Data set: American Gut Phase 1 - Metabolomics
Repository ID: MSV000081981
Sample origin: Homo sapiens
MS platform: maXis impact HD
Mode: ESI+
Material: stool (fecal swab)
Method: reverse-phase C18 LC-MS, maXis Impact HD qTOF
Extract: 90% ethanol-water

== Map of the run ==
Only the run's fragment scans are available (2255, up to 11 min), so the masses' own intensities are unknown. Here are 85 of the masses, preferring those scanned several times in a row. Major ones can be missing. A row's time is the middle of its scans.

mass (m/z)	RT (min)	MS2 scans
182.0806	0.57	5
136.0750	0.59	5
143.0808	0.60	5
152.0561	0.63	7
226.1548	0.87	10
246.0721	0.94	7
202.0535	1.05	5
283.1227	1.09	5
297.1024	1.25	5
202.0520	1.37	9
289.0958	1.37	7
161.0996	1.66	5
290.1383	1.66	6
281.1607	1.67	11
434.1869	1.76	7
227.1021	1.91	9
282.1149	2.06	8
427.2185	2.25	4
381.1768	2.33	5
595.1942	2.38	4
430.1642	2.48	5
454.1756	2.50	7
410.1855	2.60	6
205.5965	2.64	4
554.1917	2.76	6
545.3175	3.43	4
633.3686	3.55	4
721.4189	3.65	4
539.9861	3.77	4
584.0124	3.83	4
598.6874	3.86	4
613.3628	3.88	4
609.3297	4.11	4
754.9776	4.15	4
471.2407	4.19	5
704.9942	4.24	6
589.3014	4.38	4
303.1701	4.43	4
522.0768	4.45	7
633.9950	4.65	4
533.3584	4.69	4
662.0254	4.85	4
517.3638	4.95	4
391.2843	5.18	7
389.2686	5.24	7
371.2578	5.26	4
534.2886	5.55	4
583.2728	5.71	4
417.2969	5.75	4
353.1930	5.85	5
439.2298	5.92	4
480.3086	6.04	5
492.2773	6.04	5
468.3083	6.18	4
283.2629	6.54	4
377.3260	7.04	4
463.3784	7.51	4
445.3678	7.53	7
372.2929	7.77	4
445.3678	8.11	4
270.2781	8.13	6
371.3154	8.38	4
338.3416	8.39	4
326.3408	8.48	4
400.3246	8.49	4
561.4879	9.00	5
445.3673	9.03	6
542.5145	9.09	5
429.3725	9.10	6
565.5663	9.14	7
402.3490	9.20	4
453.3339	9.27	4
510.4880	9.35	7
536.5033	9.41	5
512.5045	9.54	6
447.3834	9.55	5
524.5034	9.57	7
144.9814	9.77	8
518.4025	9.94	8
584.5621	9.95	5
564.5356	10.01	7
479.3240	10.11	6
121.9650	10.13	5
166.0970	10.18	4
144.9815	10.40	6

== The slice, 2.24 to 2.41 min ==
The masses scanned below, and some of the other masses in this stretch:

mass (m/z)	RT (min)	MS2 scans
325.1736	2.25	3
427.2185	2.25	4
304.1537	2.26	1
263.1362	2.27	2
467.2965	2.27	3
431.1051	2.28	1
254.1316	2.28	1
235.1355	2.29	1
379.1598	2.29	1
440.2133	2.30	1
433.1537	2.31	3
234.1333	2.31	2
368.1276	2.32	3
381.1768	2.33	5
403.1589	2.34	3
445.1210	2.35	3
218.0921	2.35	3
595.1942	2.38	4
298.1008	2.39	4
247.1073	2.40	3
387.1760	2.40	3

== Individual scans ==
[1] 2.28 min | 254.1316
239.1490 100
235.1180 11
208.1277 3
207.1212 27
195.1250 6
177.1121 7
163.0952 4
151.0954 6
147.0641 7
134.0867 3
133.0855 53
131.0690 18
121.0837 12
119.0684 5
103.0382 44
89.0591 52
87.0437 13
Unknown.

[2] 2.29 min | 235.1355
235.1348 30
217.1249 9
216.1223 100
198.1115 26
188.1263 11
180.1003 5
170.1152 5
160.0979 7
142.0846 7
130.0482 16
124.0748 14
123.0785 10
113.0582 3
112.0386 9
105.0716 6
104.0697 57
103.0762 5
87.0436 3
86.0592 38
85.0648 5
[M+H]+ of C10H19NO5; a weak lead is Hopantenic acid, CC(C)(CO)C(O)C(=O)NCCCC(=O)O or something close to it. The selected precursor is its M+1 isotope peak. Confidence 0.57.

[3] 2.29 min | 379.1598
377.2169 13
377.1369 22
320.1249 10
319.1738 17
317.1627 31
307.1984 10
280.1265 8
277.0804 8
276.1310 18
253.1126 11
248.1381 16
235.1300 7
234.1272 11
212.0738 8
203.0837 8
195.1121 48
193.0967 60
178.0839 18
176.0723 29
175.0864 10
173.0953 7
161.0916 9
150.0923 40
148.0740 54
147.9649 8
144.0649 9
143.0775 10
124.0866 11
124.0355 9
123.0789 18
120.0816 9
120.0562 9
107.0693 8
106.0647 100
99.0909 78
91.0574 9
Tentative composition C17H23N4O6+. Confidence 0.81.
Fragment ions: 99.0909 C5H11N2+ | 106.0647 C7H8N+ | 120.0562 C6H6N3+ | 123.0789 C6H9N3+• | 124.0866 C6H10N3+ | 144.0649 C6H10NO3+ | 148.0740 C7H8N4+• | 161.0916 C6H13N2O3+ | 173.0953 C12H13O+ | 175.0864 C10H11N2O+ | 193.0967 C10H13N2O2+ | 195.1121 C10H15N2O2+ | 248.1381 C13H18N3O2+ | 253.1126 C7H17N4O6+ | 277.0804 C13H13N2O5+

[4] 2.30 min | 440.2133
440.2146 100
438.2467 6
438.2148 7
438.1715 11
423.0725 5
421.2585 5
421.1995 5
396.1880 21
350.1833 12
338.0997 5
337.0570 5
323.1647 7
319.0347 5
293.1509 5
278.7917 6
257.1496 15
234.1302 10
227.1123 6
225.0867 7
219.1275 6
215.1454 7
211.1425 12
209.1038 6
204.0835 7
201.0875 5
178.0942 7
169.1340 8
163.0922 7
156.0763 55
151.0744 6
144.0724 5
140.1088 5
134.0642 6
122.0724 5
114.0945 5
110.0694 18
Tentative composition C19H30N5O7+. Another ion of the same compound would help confirm this. Confidence 0.58.
Fragment ions: 151.0744 C9H11O2+ | 156.0763 C6H10N3O2+ | 169.1340 C9H17N2O+ | 201.0875 C8H13N2O4+ | 211.1425 C11H19N2O2+ | 225.0867 C10H13N2O4+ | 257.1496 C12H21N2O4+ | 440.2146 C19H30N5O7+ (precursor)

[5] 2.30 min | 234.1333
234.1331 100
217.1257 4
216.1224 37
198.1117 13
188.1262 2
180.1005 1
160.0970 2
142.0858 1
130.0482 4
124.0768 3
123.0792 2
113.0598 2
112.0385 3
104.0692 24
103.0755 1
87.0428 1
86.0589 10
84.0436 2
The ion is C10H20NO5+. Confidence 1.00.
Fragment ions: 84.0436 C4H6NO+ | 86.0589 C4H8NO+ | 112.0385 C5H6NO2+ | 113.0598 C6H9O2+ | 123.0792 C8H11O+ | 160.0970 C7H14NO3+ loss of C3H6O2 | 198.1117 C10H16NO3+ loss of 2 H2O | 216.1224 C10H18NO4+ loss of H2O | 234.1331 C10H20NO5+ (precursor)

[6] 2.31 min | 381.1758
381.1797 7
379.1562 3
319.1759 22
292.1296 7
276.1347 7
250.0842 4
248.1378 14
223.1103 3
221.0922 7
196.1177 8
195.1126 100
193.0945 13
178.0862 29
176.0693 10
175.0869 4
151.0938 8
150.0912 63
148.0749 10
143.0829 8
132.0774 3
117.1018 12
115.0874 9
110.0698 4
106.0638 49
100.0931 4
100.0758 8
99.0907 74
Tentative composition C17H25N4O6+. This scan alone may not settle the call. Confidence 0.63.
Structure candidates for C17H24N4O6 [M+H]+, most likely first: O=C1CCC(C(=O)NCC(=O)N2CCCC2C(=O)N2CCCC2C(=O)O)N1 (in silico), p=10% | something else, p=90%
Fragment ions: 99.0907 C5H11N2+ | 100.0758 C5H10NO+ | 106.0638 C7H8N+ | 117.1018 C5H13N2O+ | 148.0749 C9H10NO+ | 150.0912 C9H12NO+ | 175.0869 C10H11N2O+ | 176.0693 C10H10NO2+ | 178.0862 C10H12NO2+ | 195.1126 C10H15N2O2+ | 221.0922 C11H13N2O3+ | 248.1378 C13H18N3O2+ | 319.1759 C16H23N4O3+ loss of CH2O3 | 381.1797 C17H25N4O6+ (precursor)

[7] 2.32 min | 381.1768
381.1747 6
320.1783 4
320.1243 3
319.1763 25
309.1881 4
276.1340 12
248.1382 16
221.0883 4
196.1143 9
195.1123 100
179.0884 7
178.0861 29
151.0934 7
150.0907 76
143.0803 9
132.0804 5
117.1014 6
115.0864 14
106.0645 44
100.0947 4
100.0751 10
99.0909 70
Tentative composition C17H25N4O6+. This scan alone may not settle the call. Confidence 0.63.
Structure candidates for C17H24N4O6 [M+H]+, most likely first: O=C1CCC(C(=O)NCC(=O)N2CCCC2C(=O)N2CCCC2C(=O)O)N1 (in silico), p=10% | something else, p=90%
Fragment ions: 99.0909 C5H11N2+ | 100.0751 C5H10NO+ | 106.0645 C7H8N+ | 115.0864 C5H11N2O+ | 117.1014 C5H13N2O+ | 132.0804 C9H10N+ | 143.0803 C6H11N2O2+ | 150.0907 C9H12NO+ | 178.0861 C10H12NO2+ | 195.1123 C10H15N2O2+ | 221.0883 C6H13N4O5+ | 248.1382 C13H18N3O2+ | 276.1340 C14H18N3O3+ | 319.1763 C16H23N4O3+ loss of CH2O3 | 381.1747 C17H25N4O6+ (precursor)

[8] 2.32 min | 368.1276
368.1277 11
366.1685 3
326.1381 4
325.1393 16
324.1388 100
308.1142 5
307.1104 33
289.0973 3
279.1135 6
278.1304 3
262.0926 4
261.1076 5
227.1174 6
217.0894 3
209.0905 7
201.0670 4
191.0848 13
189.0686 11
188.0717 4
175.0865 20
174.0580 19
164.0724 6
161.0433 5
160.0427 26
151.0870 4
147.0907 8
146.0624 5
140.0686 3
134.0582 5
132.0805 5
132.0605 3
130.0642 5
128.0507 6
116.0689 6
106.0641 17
[M+H]+ of C16H21N3O5S; a weak lead is CC1(C)SC(C(NC(=O)C(N)c2ccccc2)C(=O)O)NC1C(=O)O or something close to it. Confidence 0.50.
Fragment ions: 106.0641 C7H8N+ | 130.0642 C9H8N+ | 132.0805 C9H10N+ | 146.0624 C6H12NOS+ | 147.0907 C9H11N2+ | 160.0427 C6H10NO2S+ | 174.0580 C7H12NO2S+ | 175.0865 C10H11N2O+ | 209.0905 C10H13N2O3+ | 227.1174 C14H15N2O+ | 307.1104 C15H19N2O3S+ loss of CH3NO2 | 324.1388 C15H22N3O3S+ loss of CO2 | 368.1277 C16H22N3O5S+ (precursor)

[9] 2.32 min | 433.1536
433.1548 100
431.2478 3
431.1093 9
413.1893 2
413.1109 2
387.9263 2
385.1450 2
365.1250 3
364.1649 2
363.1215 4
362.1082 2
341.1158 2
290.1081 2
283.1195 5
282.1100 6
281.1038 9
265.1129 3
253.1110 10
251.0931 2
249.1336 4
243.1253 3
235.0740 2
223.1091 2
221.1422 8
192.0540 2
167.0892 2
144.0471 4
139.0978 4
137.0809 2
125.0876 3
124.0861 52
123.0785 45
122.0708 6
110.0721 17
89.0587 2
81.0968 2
Low-mass fragments fit 124.0861 C6H10N3+. Formula candidates: C20H25N4O5S+ 0.20.

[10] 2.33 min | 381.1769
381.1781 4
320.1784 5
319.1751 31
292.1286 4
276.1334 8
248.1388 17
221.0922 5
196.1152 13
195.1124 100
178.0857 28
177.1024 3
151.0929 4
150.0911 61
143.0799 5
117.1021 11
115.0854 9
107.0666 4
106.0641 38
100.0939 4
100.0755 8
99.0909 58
Tentative composition C17H25N4O6+. This scan alone may not settle the call. Confidence 0.65.
Structure candidates for C17H24N4O6 [M+H]+, most likely first: O=C1CCC(C(=O)NCC(=O)N2CCCC2C(=O)N2CCCC2C(=O)O)N1 (in silico), p=12% | something else, p=88%
Fragment ions: 99.0909 C5H11N2+ | 100.0755 C5H10NO+ | 106.0641 C7H8N+ | 115.0854 C5H11N2O+ | 117.1021 C5H13N2O+ | 150.0911 C9H12NO+ | 178.0857 C10H12NO2+ | 195.1124 C10H15N2O2+ | 221.0922 C11H13N2O3+ | 248.1388 C13H18N3O2+ | 276.1334 C14H18N3O3+ | 292.1286 C14H18N3O4+ loss of C3H7NO2 | 319.1751 C16H23N4O3+ loss of CH2O3 | 381.1781 C17H25N4O6+ (precursor)

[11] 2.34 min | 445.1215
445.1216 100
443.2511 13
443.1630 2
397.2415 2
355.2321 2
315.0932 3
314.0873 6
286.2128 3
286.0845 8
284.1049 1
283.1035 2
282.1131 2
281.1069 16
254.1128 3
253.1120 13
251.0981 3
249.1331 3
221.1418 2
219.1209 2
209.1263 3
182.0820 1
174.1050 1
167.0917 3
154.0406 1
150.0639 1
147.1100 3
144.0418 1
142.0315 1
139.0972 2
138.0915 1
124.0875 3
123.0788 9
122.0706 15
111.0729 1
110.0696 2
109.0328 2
Low-mass fragments fit 138.0915 C8H12NO+, 122.0706 C6H8N3+.

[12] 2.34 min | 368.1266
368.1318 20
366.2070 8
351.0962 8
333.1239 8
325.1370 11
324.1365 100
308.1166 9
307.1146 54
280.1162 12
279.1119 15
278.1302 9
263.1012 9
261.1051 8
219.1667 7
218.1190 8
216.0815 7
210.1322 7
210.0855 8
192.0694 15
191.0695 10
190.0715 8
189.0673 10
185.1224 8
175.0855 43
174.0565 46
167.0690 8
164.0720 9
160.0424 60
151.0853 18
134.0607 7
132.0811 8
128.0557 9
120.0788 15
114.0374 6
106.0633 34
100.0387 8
Likely formula C16H21N3O5S ([M+H]+, ion C16H22N3O5S+). Confidence 0.93. Class: Carboxylic acids and derivatives.
Structure candidates for C16H21N3O5S [M+H]+, most likely first: CC1(C)SC(C(NC(=O)C(N)c2ccccc2)C(=O)O)NC1C(=O)O, p=51% | something else, p=49%
Fragment ions: 100.0387 C4H6NO2+ | 114.0374 C5H8NS+ | 132.0811 C9H10N+ | 151.0853 C8H11N2O+ | 160.0424 C6H10NO2S+ | 167.0690 C9H11O3+ | 175.0855 C10H11N2O+ | 190.0715 C7H12NO5+ | 191.0695 C11H11O3+ | 192.0694 C7H14NO3S+ | 210.0855 C9H12N3O3+ | 261.1051 C14H17N2OS+ | 263.1012 C13H15N2O4+ | 278.1302 C14H20N3OS+ loss of C2H2O4 | 280.1162 C14H18NO5+ loss of C2H4N2S | 307.1146 C14H17N3O5+• | 324.1365 C15H22N3O3S+ loss of CO2

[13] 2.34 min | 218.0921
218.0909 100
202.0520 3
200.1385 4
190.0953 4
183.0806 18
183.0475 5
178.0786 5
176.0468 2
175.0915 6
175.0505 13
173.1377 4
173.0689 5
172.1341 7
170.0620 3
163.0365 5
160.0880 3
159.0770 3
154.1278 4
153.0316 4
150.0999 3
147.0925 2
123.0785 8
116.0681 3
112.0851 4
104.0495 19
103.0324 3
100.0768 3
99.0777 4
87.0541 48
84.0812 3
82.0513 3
Tentative composition C11H12N3O2+. Confidence 0.68.
Structure candidates for C11H11N3O2 [M+H]+, most likely first: Piroximone, CCc1[nH]c(=O)[nH]c1C(=O)c1ccncc1, p=10% | 1-(benzylideneamino)piperazine-2,3-dione, O=C1NCCN(N=Cc2ccccc2)C1=O, p=5% | something else, p=85%
Fragment ions: 87.0541 C3H7N2O+ | 104.0495 C7H6N+ | 123.0785 C6H9N3+• | 163.0365 C7H5N3O2+• | 175.0505 C9H7N2O2+ loss of C2H5N | 218.0909 C11H12N3O2+ (precursor)

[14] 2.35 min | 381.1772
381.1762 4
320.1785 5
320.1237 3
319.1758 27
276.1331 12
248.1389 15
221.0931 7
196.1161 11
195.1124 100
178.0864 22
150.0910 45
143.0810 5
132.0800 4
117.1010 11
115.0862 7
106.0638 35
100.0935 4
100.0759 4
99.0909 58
Tentative composition C17H25N4O6+. This scan alone may not settle the call. Confidence 0.72.
Structure candidates for C17H24N4O6 [M+H]+, most likely first: O=C1CCC(C(=O)NCC(=O)N2CCCC2C(=O)N2CCCC2C(=O)O)N1 (in silico), p=12% | something else, p=88%
Fragment ions: 99.0909 C5H11N2+ | 100.0759 C5H10NO+ | 106.0638 C7H8N+ | 115.0862 C5H11N2O+ | 117.1010 C5H13N2O+ | 143.0810 C6H11N2O2+ | 150.0910 C9H12NO+ | 178.0864 C10H12NO2+ | 195.1124 C10H15N2O2+ | 248.1389 C13H18N3O2+ | 276.1331 C14H18N3O3+ | 319.1758 C16H23N4O3+ loss of CH2O3 | 381.1762 C17H25N4O6+ (precursor)

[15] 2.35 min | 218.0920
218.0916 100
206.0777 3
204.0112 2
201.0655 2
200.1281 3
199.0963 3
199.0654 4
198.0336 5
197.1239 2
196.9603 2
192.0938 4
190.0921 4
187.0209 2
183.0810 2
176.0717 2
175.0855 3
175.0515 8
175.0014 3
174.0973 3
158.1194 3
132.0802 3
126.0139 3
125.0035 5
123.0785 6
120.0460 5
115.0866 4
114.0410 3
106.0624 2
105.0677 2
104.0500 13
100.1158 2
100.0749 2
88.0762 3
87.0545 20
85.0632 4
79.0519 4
Tentative composition C11H12N3O2+.

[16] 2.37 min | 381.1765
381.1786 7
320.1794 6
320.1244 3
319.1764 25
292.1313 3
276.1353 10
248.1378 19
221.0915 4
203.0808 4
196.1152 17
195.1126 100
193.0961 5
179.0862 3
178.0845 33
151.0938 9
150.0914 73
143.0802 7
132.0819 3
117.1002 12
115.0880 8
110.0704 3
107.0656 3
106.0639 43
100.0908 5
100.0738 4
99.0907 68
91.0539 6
Likely formula C17H24N4O6 ([M+H]+, ion C17H25N4O6+). This scan alone may not settle the call. Confidence 0.86.
Structure candidates for C17H24N4O6 [M+H]+, most likely first: O=C1CCC(C(=O)NCC(=O)N2CCCC2C(=O)N2CCCC2C(=O)O)N1 (in silico), p=15% | something else, p=85%
Fragment ions: 91.0539 C7H7+ | 99.0907 C5H11N2+ | 106.0639 C7H8N+ | 143.0802 C6H11N2O2+ | 150.0914 C9H12NO+ | 178.0845 C8H10N4O+• | 193.0961 C10H13N2O2+ | 195.1126 C10H15N2O2+ | 221.0915 C11H13N2O3+ | 248.1378 C13H18N3O2+ | 319.1764 C16H23N4O3+ loss of CH2O3 | 381.1786 C17H25N4O6+ (precursor)

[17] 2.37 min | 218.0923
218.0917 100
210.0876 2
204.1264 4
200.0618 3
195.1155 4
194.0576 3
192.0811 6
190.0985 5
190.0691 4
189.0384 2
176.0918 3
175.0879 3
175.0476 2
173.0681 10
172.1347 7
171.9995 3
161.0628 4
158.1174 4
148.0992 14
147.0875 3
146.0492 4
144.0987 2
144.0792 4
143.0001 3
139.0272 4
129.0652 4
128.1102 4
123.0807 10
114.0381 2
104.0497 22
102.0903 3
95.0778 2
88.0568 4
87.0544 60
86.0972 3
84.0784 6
Likely formula C11H11N3O2 ([M+H]+, ion C11H12N3O2+). Confidence 0.86.
Structure candidates for C11H11N3O2 [M+H]+, most likely first: Piroximone, CCc1[nH]c(=O)[nH]c1C(=O)c1ccncc1, p=10% | 1-(benzylideneamino)piperazine-2,3-dione, O=C1NCCN(N=Cc2ccccc2)C1=O, p=7% | something else, p=83%
Fragment ions: 87.0544 C3H7N2O+ | 104.0497 C7H6N+ | 123.0807 C8H11O+ loss of C3HN3O | 129.0652 C5H9N2O2+ loss of C6H3N | 148.0992 C9H12N2+• | 218.0917 C11H12N3O2+ (precursor)

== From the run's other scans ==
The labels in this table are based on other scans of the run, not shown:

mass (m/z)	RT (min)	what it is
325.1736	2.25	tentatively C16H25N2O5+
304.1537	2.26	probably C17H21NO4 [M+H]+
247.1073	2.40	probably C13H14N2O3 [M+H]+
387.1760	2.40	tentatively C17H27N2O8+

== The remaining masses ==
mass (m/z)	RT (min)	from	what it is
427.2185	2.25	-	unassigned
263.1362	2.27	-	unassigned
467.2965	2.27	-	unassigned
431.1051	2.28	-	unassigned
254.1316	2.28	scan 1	unassigned
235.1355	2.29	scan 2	perhaps an isotope peak of C10H20NO5+
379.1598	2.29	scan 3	tentatively C17H23N4O6+
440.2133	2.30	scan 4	tentatively C19H30N5O7+
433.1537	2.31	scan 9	unassigned
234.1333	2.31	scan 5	C10H20NO5+
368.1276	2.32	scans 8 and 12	tentatively CC1(C)SC(C(NC(=O)C(N)c2ccccc2)C(=O)O)NC1C(=O)O or an isomer, C16H21N3O5S [M+H]+
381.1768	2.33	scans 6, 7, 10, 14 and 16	probably C17H24N4O6 [M+H]+
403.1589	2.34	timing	probably [M+Na]+ of the molecule that gives 381.1768 (C17H24N4O6)
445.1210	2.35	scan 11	unassigned
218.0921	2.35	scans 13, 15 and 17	probably C11H11N3O2 [M+H]+
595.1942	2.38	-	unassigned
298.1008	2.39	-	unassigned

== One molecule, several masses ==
- At 2.33 min, 2 masses probably come from one molecule, C17H24N4O6: 381.1768 [M+H]+ and 403.1589 [M+Na]+.